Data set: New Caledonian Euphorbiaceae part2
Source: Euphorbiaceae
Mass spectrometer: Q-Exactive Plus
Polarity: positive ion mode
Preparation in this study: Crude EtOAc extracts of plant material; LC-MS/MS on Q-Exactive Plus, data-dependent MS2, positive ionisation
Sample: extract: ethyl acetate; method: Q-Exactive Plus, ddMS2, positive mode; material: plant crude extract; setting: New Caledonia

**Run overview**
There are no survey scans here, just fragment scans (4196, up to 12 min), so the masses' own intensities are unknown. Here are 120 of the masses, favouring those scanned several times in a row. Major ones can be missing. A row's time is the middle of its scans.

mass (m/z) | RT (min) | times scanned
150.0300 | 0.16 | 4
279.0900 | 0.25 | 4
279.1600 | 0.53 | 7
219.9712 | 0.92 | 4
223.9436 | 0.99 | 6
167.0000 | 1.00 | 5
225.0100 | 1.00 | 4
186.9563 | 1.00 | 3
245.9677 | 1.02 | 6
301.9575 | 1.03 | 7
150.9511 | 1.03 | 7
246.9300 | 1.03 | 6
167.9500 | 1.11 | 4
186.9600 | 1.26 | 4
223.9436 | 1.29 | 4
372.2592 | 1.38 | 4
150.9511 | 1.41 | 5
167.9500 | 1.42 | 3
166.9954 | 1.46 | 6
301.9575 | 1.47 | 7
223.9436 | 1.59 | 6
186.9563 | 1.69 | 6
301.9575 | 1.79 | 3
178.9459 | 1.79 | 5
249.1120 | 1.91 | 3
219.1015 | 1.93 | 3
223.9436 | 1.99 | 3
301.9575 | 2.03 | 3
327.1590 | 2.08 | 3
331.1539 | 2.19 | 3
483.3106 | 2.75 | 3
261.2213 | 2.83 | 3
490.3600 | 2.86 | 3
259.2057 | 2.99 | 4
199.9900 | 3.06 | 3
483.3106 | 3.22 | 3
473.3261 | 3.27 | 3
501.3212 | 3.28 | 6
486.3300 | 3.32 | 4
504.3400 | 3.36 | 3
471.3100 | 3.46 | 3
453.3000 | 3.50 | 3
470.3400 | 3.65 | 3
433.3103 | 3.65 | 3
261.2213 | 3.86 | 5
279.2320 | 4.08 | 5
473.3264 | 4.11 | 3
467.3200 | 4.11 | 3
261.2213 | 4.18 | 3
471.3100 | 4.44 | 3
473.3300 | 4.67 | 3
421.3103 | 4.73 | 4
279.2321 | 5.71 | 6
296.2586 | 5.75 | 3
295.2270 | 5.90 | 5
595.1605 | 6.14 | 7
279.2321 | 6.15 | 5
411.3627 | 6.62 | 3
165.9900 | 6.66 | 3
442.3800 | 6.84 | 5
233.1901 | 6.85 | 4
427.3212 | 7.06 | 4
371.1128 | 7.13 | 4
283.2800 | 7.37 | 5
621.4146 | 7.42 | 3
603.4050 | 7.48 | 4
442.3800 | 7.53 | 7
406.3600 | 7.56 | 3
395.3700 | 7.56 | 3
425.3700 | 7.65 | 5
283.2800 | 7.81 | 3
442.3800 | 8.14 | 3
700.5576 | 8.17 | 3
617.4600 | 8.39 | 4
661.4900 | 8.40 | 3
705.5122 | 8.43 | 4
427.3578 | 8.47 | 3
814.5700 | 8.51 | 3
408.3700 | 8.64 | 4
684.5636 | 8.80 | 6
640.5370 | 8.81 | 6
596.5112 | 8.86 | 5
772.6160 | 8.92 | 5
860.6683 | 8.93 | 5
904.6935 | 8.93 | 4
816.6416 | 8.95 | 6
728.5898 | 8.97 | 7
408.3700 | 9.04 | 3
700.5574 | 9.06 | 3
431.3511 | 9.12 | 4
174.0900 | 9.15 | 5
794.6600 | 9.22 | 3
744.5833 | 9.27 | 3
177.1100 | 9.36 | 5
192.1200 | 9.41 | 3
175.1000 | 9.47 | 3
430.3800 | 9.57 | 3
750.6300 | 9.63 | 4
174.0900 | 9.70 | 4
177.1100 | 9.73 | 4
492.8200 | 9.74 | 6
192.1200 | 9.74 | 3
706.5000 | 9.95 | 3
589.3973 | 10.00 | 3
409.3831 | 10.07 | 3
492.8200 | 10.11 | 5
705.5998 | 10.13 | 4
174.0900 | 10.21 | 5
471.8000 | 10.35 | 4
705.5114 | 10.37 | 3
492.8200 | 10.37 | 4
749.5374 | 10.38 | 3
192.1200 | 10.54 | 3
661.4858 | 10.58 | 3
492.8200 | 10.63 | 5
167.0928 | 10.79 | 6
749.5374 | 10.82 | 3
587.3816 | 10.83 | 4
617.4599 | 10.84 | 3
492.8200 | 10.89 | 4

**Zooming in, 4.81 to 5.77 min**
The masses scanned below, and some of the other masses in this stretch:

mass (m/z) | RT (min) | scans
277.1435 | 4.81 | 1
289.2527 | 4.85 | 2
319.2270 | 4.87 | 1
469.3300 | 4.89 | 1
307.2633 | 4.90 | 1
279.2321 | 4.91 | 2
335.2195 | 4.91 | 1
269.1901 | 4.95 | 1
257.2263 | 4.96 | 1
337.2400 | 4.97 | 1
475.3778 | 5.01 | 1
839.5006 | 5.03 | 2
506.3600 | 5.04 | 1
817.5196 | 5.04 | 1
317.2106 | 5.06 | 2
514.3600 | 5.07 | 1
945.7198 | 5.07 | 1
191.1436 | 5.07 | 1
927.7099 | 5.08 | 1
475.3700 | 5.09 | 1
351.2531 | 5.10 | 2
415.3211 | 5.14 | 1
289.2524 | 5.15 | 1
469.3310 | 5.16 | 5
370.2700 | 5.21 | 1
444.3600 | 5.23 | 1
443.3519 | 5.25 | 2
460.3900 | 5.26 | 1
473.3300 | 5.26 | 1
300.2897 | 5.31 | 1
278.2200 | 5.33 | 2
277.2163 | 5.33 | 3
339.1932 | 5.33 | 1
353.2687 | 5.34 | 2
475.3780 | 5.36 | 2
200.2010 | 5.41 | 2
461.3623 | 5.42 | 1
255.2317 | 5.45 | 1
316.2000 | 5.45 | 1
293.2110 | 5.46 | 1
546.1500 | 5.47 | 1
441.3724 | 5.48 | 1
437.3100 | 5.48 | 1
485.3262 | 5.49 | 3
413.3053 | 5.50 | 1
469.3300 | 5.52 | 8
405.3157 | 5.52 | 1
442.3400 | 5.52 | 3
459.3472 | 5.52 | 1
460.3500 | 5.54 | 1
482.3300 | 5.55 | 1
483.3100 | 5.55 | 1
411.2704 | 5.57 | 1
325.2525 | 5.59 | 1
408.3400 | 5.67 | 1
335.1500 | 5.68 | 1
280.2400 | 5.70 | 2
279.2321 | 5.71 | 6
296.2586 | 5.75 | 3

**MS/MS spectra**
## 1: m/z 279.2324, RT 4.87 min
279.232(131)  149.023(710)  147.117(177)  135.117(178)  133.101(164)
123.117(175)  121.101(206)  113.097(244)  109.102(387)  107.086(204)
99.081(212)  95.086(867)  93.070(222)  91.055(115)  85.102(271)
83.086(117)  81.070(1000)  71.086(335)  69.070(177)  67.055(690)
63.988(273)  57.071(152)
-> Lipid FA 18:2;O (C18H32O3, [M+H-H2O]+), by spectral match. Class: fatty acid.
Peaks: m/z 57.071 C4H9+; m/z 67.055 C5H7+; m/z 69.070 C5H9+; m/z 71.086 C5H11+; m/z 81.070 C6H9+; m/z 83.086 C6H11+; m/z 85.102 C6H13+; m/z 91.055 C7H7+; m/z 93.070 C7H9+; m/z 95.086 C7H11+; m/z 99.081 C6H11O+; m/z 107.086 C8H11+; m/z 109.102 C8H13+; m/z 113.097 C7H13O+; m/z 279.232 C18H31O2+ precursor

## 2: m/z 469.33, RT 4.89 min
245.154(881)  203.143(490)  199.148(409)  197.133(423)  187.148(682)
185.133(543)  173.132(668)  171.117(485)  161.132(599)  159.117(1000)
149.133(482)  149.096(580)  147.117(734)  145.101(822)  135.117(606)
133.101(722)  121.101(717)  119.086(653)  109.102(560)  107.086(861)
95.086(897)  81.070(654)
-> [M+H]+ of C30H44O4; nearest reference CC1(C(=O)O)CCC2(C)CCC3(C)C(=C2C1)CC(=O)C1C2(C)CCC(=O)C(C)(C)C2CCC13C, or a close isomer.
Peaks: m/z 81.070 C6H9+; m/z 95.086 C7H11+; m/z 107.086 C8H11+; m/z 109.102 C8H13+; m/z 119.086 C9H11+; m/z 149.096 C10H13O+; m/z 171.117 C13H15+; m/z 197.133 C15H17+; m/z 199.148 C15H19+

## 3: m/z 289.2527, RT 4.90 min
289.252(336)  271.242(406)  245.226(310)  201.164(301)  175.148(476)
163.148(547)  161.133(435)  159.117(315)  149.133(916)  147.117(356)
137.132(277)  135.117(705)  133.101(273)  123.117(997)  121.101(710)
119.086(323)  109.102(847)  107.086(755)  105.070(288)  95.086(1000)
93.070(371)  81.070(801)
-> Lipid FA 20:3 (C20H34O2, [M+H-H2O]+), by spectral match. (fatty acid).
Peaks: m/z 81.070 C6H9+; m/z 93.070 C7H9+; m/z 95.086 C7H11+; m/z 105.070 C8H9+; m/z 107.086 C8H11+; m/z 109.102 C8H13+; m/z 119.086 C9H11+; m/z 137.132 C10H17+; m/z 245.226 C18H29+ (loss of C2H4O); m/z 271.242 C20H31+ (loss of H2O); m/z 289.252 C20H33O+ precursor

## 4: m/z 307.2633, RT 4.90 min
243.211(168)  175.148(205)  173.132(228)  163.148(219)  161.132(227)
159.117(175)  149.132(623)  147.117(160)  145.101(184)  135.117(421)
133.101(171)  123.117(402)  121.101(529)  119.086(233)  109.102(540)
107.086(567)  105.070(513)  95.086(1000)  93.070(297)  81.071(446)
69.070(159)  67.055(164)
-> Appears at about the same time as scan 3, and together they fit one molecule, C20H34O2, as [M+H-H2O]+ there and [M+H]+ here. [M+H]+ of C20H34O2. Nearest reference: FA 20:3; the fit is partial. The isomer FA 18:3 ethyl ester fits about as well. Belongs to fatty acid.
Peaks: m/z 67.055 C5H7+; m/z 69.070 C5H9+; m/z 81.071 C6H9+; m/z 93.070 C7H9+; m/z 95.086 C7H11+; m/z 105.070 C8H9+; m/z 107.086 C8H11+; m/z 109.102 C8H13+; m/z 119.086 C9H11+; m/z 243.211 C18H27+

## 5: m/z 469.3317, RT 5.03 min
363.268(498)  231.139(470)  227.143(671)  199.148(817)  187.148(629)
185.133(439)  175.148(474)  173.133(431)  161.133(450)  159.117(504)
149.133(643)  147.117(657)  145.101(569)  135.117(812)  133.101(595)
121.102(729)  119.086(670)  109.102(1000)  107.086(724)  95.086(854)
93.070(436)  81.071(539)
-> C30H44O4, [M+H]+: CC1(C(=O)O)CCC2(C)CCC3(C)C(=C2C1)CC(=O)C1C2(C)CCC(=O)C(C)(C)C2CCC13C or an isomer (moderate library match).
Peaks: m/z 81.071 C6H9+; m/z 93.070 C7H9+; m/z 95.086 C7H11+; m/z 107.086 C8H11+; m/z 109.102 C8H13+; m/z 119.086 C9H11+; m/z 199.148 C15H19+

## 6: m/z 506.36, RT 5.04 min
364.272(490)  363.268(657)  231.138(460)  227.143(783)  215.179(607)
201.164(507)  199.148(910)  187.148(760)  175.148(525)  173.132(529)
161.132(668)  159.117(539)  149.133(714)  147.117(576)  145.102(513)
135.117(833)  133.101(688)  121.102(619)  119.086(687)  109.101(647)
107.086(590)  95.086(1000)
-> Fragments with one fitting formula: 119.086 C9H11+, 109.101 C8H13+, 107.086 C8H11+, 95.086 C7H11+.

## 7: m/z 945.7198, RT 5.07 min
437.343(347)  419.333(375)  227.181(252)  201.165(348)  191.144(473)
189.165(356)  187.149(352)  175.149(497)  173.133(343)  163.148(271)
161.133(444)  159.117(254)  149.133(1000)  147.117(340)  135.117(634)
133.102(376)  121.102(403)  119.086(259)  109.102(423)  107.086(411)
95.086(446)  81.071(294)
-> Fragments with one fitting formula: 119.086 C9H11+, 109.102 C8H13+, 107.086 C8H11+, 95.086 C7H11+, 81.071 C6H9+.

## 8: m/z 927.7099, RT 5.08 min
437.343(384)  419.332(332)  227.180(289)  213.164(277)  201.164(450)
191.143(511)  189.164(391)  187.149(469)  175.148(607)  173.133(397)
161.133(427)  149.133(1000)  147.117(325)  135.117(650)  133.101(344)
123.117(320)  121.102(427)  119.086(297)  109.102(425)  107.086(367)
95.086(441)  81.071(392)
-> Fragments with one fitting formula: 119.086 C9H11+, 109.102 C8H13+, 107.086 C8H11+, 95.086 C7H11+, 81.071 C6H9+.

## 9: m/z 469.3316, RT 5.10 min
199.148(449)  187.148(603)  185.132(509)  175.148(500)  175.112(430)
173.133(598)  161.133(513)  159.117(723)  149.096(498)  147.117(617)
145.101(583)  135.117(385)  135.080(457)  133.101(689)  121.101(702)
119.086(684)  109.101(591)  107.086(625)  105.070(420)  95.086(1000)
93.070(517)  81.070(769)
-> C30H44O4, [M+H]+: CC1(C(=O)O)CCC2(C)CCC3(C)C(=C2C1)CC(=O)C1C2(C)CCC(=O)C(C)(C)C2CCC13C or an isomer (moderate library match).
Peaks: m/z 81.070 C6H9+; m/z 93.070 C7H9+; m/z 95.086 C7H11+; m/z 105.070 C8H9+; m/z 107.086 C8H11+; m/z 109.101 C8H13+; m/z 119.086 C9H11+; m/z 135.080 C9H11O+; m/z 149.096 C10H13O+; m/z 175.112 C12H15O+; m/z 199.148 C15H19+

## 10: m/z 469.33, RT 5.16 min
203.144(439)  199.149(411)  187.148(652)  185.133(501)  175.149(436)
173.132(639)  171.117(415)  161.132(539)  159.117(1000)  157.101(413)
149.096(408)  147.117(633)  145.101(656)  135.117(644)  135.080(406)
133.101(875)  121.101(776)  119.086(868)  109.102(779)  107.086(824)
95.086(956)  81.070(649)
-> [M+H]+ of C30H44O4; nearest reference CC1(C(=O)O)CCC2(C)CCC3(C)C(=C2C1)CC(=O)C1C2(C)CCC(=O)C(C)(C)C2CCC13C, or a close isomer.
Peaks: m/z 81.070 C6H9+; m/z 95.086 C7H11+; m/z 107.086 C8H11+; m/z 109.102 C8H13+; m/z 119.086 C9H11+; m/z 135.080 C9H11O+; m/z 149.096 C10H13O+; m/z 157.101 C12H13+; m/z 171.117 C13H15+; m/z 199.149 C15H19+

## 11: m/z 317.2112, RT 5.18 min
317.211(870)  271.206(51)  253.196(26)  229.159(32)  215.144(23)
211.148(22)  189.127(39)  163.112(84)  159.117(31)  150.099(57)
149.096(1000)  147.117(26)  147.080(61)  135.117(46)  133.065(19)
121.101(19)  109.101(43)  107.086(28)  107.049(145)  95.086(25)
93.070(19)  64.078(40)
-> [M+H]+ of C20H28O3; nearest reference CC(C)C1=CC2=CCC3C(C)(C(=O)O)CCCC3(C)C2CC1=O, or a close isomer. Class: Prenol lipids.
Peaks: m/z 93.070 C7H9+; m/z 95.086 C7H11+; m/z 107.049 C7H7O+; m/z 107.086 C8H11+; m/z 109.101 C8H13+; m/z 133.065 C9H9O+; m/z 147.080 C10H11O+; m/z 149.096 C10H13O+; m/z 163.112 C11H15O+; m/z 211.148 C16H19+; m/z 229.159 C16H21O+ (loss of C4H8O2); m/z 271.206 C19H27O+ (loss of CH2O2); m/z 317.211 C20H29O3+ precursor

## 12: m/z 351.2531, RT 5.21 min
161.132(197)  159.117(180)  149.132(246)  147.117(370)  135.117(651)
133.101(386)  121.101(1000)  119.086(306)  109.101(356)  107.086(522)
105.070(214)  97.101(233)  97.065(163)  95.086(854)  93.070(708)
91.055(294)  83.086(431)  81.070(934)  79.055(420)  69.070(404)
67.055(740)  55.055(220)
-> C21H34O4, [M+H]+: 10-Gingerol or an isomer (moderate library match). CCCCCCCCCC(O)CC(=O)CCc1ccc(O)c(OC)c1 Chain isomers are possible. Belongs to Phenols.
Peaks: m/z 55.055 C4H7+; m/z 67.055 C5H7+; m/z 69.070 C5H9+; m/z 79.055 C6H7+; m/z 81.070 C6H9+; m/z 83.086 C6H11+; m/z 91.055 C7H7+; m/z 93.070 C7H9+; m/z 95.086 C7H11+; m/z 97.065 C6H9O+; m/z 97.101 C7H13+; m/z 105.070 C8H9+; m/z 107.086 C8H11+; m/z 109.101 C8H13+; m/z 119.086 C9H11+

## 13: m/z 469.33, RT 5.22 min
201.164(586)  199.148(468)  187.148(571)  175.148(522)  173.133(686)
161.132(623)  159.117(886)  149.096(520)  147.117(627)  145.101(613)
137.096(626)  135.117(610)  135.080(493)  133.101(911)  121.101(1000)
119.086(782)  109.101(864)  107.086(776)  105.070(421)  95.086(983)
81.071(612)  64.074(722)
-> Level 3: C30H44O4 | [M+H]+ | CC1(C(=O)O)CCC2(C)CCC3(C)C(=C2C1)CC(=O)C1C2(C)CCC(=O)C(C)(C)C2CCC13C or isomer.
Peaks: m/z 81.071 C6H9+; m/z 95.086 C7H11+; m/z 105.070 C8H9+; m/z 107.086 C8H11+; m/z 109.101 C8H13+; m/z 119.086 C9H11+; m/z 135.080 C9H11O+; m/z 137.096 C9H13O+; m/z 149.096 C10H13O+; m/z 199.148 C15H19+

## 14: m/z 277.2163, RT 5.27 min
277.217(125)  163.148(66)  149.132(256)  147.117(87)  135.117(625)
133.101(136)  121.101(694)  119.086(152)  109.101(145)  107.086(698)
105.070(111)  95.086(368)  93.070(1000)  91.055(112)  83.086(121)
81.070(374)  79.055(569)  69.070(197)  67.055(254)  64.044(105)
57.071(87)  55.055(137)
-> Lipid FA 18:3;O (C18H30O3, [M+H-H2O]+), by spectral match. (fatty acid).
Peaks: m/z 55.055 C4H7+; m/z 57.071 C4H9+; m/z 67.055 C5H7+; m/z 69.070 C5H9+; m/z 79.055 C6H7+; m/z 81.070 C6H9+; m/z 83.086 C6H11+; m/z 91.055 C7H7+; m/z 93.070 C7H9+; m/z 95.086 C7H11+; m/z 105.070 C8H9+; m/z 107.086 C8H11+; m/z 109.101 C8H13+; m/z 119.086 C9H11+; m/z 277.217 C18H29O2+ precursor

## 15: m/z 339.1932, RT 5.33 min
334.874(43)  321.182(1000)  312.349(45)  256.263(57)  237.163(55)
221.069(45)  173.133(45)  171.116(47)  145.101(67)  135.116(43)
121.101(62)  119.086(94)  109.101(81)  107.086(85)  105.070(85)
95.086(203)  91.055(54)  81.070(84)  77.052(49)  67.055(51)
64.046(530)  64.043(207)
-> Fragments with one fitting formula: 119.086 C9H11+, 109.101 C8H13+, 107.086 C8H11+, 105.070 C8H9+, 95.086 C7H11+, 91.055 C7H7+, 81.070 C6H9+, 67.055 C5H7+.

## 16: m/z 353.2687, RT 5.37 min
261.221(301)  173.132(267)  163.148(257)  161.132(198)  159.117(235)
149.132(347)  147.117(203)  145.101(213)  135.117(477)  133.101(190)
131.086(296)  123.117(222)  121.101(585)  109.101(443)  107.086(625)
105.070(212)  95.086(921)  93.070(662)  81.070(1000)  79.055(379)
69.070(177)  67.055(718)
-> C21H36O4, seen as [M+H]+: MG 18:3. Double-bond position and branching are not determined. Belongs to monoacylglycerol.
Peaks: m/z 67.055 C5H7+; m/z 69.070 C5H9+; m/z 79.055 C6H7+; m/z 81.070 C6H9+; m/z 93.070 C7H9+; m/z 95.086 C7H11+; m/z 105.070 C8H9+; m/z 107.086 C8H11+; m/z 109.101 C8H13+; m/z 261.221 C18H29O+ (loss of C3H8O3)

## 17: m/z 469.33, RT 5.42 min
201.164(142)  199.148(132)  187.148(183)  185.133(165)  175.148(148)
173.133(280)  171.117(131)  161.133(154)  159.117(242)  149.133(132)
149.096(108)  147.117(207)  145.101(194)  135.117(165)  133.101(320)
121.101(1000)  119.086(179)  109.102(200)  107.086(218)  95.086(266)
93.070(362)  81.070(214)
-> C30H44O4, [M+H]+: C1CC2(C)C(CCC3(C)C2C(=O)CC2=C4CC(C)(C(=O)O)CCC4(C)CCC23C)C(C)(C)C1=O or an isomer (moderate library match).
Peaks: m/z 81.070 C6H9+; m/z 93.070 C7H9+; m/z 95.086 C7H11+; m/z 107.086 C8H11+; m/z 109.102 C8H13+; m/z 119.086 C9H11+; m/z 149.096 C10H13O+; m/z 171.117 C13H15+; m/z 199.148 C15H19+

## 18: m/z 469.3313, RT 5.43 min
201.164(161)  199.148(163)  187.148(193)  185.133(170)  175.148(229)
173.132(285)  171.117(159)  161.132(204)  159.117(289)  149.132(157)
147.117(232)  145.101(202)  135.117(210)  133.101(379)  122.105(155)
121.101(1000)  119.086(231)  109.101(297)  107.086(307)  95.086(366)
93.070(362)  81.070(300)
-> C30H44O4, [M+H]+: CC1(C(=O)O)CCC2(C)CCC3(C)C(=C2C1)CC(=O)C1C2(C)CCC(=O)C(C)(C)C2CCC13C or an isomer (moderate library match).
Peaks: m/z 81.070 C6H9+; m/z 93.070 C7H9+; m/z 95.086 C7H11+; m/z 107.086 C8H11+; m/z 109.101 C8H13+; m/z 119.086 C9H11+; m/z 171.117 C13H15+; m/z 199.148 C15H19+

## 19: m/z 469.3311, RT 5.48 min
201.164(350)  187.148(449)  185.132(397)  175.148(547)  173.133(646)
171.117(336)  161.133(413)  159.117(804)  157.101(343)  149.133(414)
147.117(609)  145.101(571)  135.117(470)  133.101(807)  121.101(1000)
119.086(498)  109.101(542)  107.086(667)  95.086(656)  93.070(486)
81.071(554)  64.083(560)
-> Level 3: C30H44O4 | [M+H]+ | CC1(C(=O)O)CCC2(C)CCC3(C)C(=C2C1)CC(=O)C1C2(C)CCC(=O)C(C)(C)C2CCC13C or isomer.
Peaks: m/z 81.071 C6H9+; m/z 93.070 C7H9+; m/z 95.086 C7H11+; m/z 107.086 C8H11+; m/z 109.101 C8H13+; m/z 119.086 C9H11+; m/z 157.101 C12H13+; m/z 171.117 C13H15+

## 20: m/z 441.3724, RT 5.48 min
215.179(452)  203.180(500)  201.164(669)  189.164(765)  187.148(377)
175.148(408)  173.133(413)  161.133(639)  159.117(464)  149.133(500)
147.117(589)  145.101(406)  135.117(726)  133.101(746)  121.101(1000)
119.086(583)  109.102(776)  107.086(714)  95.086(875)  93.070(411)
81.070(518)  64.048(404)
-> Putatively 22-Hydoxy-2-hopen-1-one (C30H48O2, [M+H]+): CC(C)(O)C1CCC2(C)C1CCC1(C)C2CCC2C3(C)C(=O)C=CC(C)(C)C3CCC21C The isomer Soyaspongenol C (CC1(C)C=CC2(C)CCC3(C)C(=CCC4C5(C)CCC(O)C(C)(CO)C5CCC43C)C2C1) fits about as well.
Peaks: m/z 81.070 C6H9+; m/z 93.070 C7H9+; m/z 95.086 C7H11+; m/z 107.086 C8H11+; m/z 109.102 C8H13+; m/z 119.086 C9H11+; m/z 189.164 C14H21+; m/z 203.180 C15H23+; m/z 215.179 C16H23+

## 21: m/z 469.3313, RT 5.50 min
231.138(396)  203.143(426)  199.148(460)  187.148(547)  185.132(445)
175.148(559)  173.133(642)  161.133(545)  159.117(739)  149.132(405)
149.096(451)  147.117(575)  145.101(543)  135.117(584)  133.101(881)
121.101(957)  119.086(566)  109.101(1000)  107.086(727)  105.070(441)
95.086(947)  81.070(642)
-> C30H44O4, [M+H]+: CC1(C(=O)O)CCC2(C)CCC3(C)C(=C2C1)CC(=O)C1C2(C)CCC(=O)C(C)(C)C2CCC13C or an isomer (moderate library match).
Peaks: m/z 81.070 C6H9+; m/z 95.086 C7H11+; m/z 105.070 C8H9+; m/z 107.086 C8H11+; m/z 109.101 C8H13+; m/z 119.086 C9H11+; m/z 149.096 C10H13O+; m/z 199.148 C15H19+

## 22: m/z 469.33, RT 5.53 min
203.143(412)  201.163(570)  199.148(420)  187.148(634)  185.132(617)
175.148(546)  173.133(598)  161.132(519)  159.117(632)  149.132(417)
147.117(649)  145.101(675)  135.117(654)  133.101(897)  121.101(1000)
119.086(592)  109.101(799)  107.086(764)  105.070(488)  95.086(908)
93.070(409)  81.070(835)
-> [M+H]+ of C30H44O4; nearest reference CC1(C(=O)O)CCC2(C)CCC3(C)C(=C2C1)CC(=O)C1C2(C)CCC(=O)C(C)(C)C2CCC13C, or a close isomer.
Peaks: m/z 81.070 C6H9+; m/z 93.070 C7H9+; m/z 95.086 C7H11+; m/z 105.070 C8H9+; m/z 107.086 C8H11+; m/z 109.101 C8H13+; m/z 119.086 C9H11+; m/z 199.148 C15H19+

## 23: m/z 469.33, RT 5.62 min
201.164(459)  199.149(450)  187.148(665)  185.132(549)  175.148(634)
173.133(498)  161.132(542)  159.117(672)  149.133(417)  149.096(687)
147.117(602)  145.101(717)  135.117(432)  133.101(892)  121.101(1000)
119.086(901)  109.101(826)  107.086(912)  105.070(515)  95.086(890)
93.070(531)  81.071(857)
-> Level 3: C30H44O4 | [M+H]+ | CC1(C(=O)O)CCC2(C)CCC3(C)C(=C2C1)CC(=O)C1C2(C)CCC(=O)C(C)(C)C2CCC13C or isomer.
Peaks: m/z 81.071 C6H9+; m/z 93.070 C7H9+; m/z 95.086 C7H11+; m/z 105.070 C8H9+; m/z 107.086 C8H11+; m/z 109.101 C8H13+; m/z 119.086 C9H11+; m/z 149.096 C10H13O+; m/z 199.149 C15H19+

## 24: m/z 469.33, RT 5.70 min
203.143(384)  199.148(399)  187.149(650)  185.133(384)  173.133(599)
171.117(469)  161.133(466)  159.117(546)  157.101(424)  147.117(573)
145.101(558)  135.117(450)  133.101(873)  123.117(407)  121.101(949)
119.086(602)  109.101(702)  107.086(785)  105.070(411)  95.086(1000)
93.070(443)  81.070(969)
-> C30H44O4, [M+H]+: C12(C)CCC(C)(C(=O)O)CC1=C1CC(=O)C3C4(C)CCC(=O)C(C)(C)C4CCC3(C)C1(C)CC2 or an isomer (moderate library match).
Peaks: m/z 81.070 C6H9+; m/z 93.070 C7H9+; m/z 95.086 C7H11+; m/z 105.070 C8H9+; m/z 107.086 C8H11+; m/z 109.101 C8H13+; m/z 119.086 C9H11+; m/z 157.101 C12H13+; m/z 171.117 C13H15+; m/z 199.148 C15H19+

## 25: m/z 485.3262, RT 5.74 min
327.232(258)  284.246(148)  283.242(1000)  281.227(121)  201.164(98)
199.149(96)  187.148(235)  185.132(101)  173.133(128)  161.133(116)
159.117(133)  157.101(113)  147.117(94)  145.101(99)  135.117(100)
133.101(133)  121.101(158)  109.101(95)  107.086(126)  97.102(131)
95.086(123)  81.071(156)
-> Fragments with one fitting formula: 157.101 C12H13+, 109.101 C8H13+, 107.086 C8H11+, 97.102 C7H13+, 95.086 C7H11+, 81.071 C6H9+.

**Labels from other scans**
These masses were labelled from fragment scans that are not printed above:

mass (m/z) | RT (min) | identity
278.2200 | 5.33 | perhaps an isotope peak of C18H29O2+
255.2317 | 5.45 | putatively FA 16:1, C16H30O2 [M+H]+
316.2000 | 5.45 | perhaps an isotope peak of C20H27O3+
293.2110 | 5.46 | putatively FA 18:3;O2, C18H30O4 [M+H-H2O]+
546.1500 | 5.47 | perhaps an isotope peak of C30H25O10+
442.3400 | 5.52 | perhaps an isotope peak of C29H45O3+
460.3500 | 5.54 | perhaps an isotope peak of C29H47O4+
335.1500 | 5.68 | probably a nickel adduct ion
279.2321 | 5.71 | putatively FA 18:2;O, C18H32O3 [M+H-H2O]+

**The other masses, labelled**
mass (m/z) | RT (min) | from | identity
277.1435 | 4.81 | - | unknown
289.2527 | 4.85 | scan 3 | putatively FA 20:3, C20H34O2 [M+H-H2O]+
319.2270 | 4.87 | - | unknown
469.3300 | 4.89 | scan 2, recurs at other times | tentatively CC1(C(=O)O)CCC2(C)CCC3(C)C(=C2C1)CC(=O)C1C2(C)CCC(=O)C(C)(C)C2CCC13C or an isomer, C30H44O4 [M+H]+ (perhaps background, or a peak's tail)
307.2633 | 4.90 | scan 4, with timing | probably [M+H]+ of the molecule that gives 289.2527 (putatively FA 20:3)
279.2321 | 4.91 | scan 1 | putatively FA 18:2;O, C18H32O3 [M+H-H2O]+
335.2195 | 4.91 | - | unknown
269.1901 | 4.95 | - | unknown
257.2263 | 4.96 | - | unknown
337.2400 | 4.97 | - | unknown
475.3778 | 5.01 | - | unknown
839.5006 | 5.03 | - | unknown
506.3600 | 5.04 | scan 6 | unknown
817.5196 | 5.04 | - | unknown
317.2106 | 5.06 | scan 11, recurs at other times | tentatively CC(C)C1=CC2=CCC3C(C)(C(=O)O)CCCC3(C)C2CC1=O or an isomer, C20H28O3 [M+H]+ (perhaps background, or a peak's tail)
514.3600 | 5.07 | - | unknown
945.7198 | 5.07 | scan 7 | unknown
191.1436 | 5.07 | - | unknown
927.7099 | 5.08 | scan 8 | unknown
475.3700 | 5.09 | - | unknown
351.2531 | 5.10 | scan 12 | tentatively 10-Gingerol or an isomer, C21H34O4 [M+H]+
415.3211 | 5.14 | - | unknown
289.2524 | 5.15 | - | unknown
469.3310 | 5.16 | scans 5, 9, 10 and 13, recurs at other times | tentatively CC1(C(=O)O)CCC2(C)CCC3(C)C(=C2C1)CC(=O)C1C2(C)CCC(=O)C(C)(C)C2CCC13C or an isomer, C30H44O4 [M+H]+ (perhaps background, or a peak's tail)
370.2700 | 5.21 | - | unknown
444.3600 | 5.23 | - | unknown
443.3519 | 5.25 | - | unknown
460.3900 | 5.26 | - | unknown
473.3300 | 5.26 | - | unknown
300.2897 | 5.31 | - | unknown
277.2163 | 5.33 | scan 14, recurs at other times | putatively FA 18:3;O, C18H30O3 [M+H-H2O]+ (perhaps background, or a peak's tail)
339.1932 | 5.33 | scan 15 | unknown
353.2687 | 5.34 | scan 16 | putatively MG 18:3, C21H36O4 [M+H]+
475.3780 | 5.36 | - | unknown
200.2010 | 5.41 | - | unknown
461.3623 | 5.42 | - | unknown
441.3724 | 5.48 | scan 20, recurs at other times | putatively 22-Hydoxy-2-hopen-1-one or an isomer, C30H48O2 [M+H]+ (perhaps background, or a peak's tail)
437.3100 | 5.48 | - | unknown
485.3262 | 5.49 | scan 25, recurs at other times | unknown (perhaps background, or a peak's tail)
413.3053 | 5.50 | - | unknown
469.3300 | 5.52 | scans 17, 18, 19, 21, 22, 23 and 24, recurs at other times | tentatively CC1(C(=O)O)CCC2(C)CCC3(C)C(=C2C1)CC(=O)C1C2(C)CCC(=O)C(C)(C)C2CCC13C or an isomer, C30H44O4 [M+H]+ (perhaps background, or a peak's tail)
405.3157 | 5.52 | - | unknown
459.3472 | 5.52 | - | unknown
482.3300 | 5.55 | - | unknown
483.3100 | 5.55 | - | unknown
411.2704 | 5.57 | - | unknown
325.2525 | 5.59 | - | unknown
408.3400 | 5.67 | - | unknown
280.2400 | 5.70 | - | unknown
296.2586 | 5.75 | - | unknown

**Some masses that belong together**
- At 4.85 min, 2 masses probably come from one molecule, putatively FA 20:3 (C20H34O2): 289.2527 [M+H-H2O]+ and 307.2633 [M+H]+.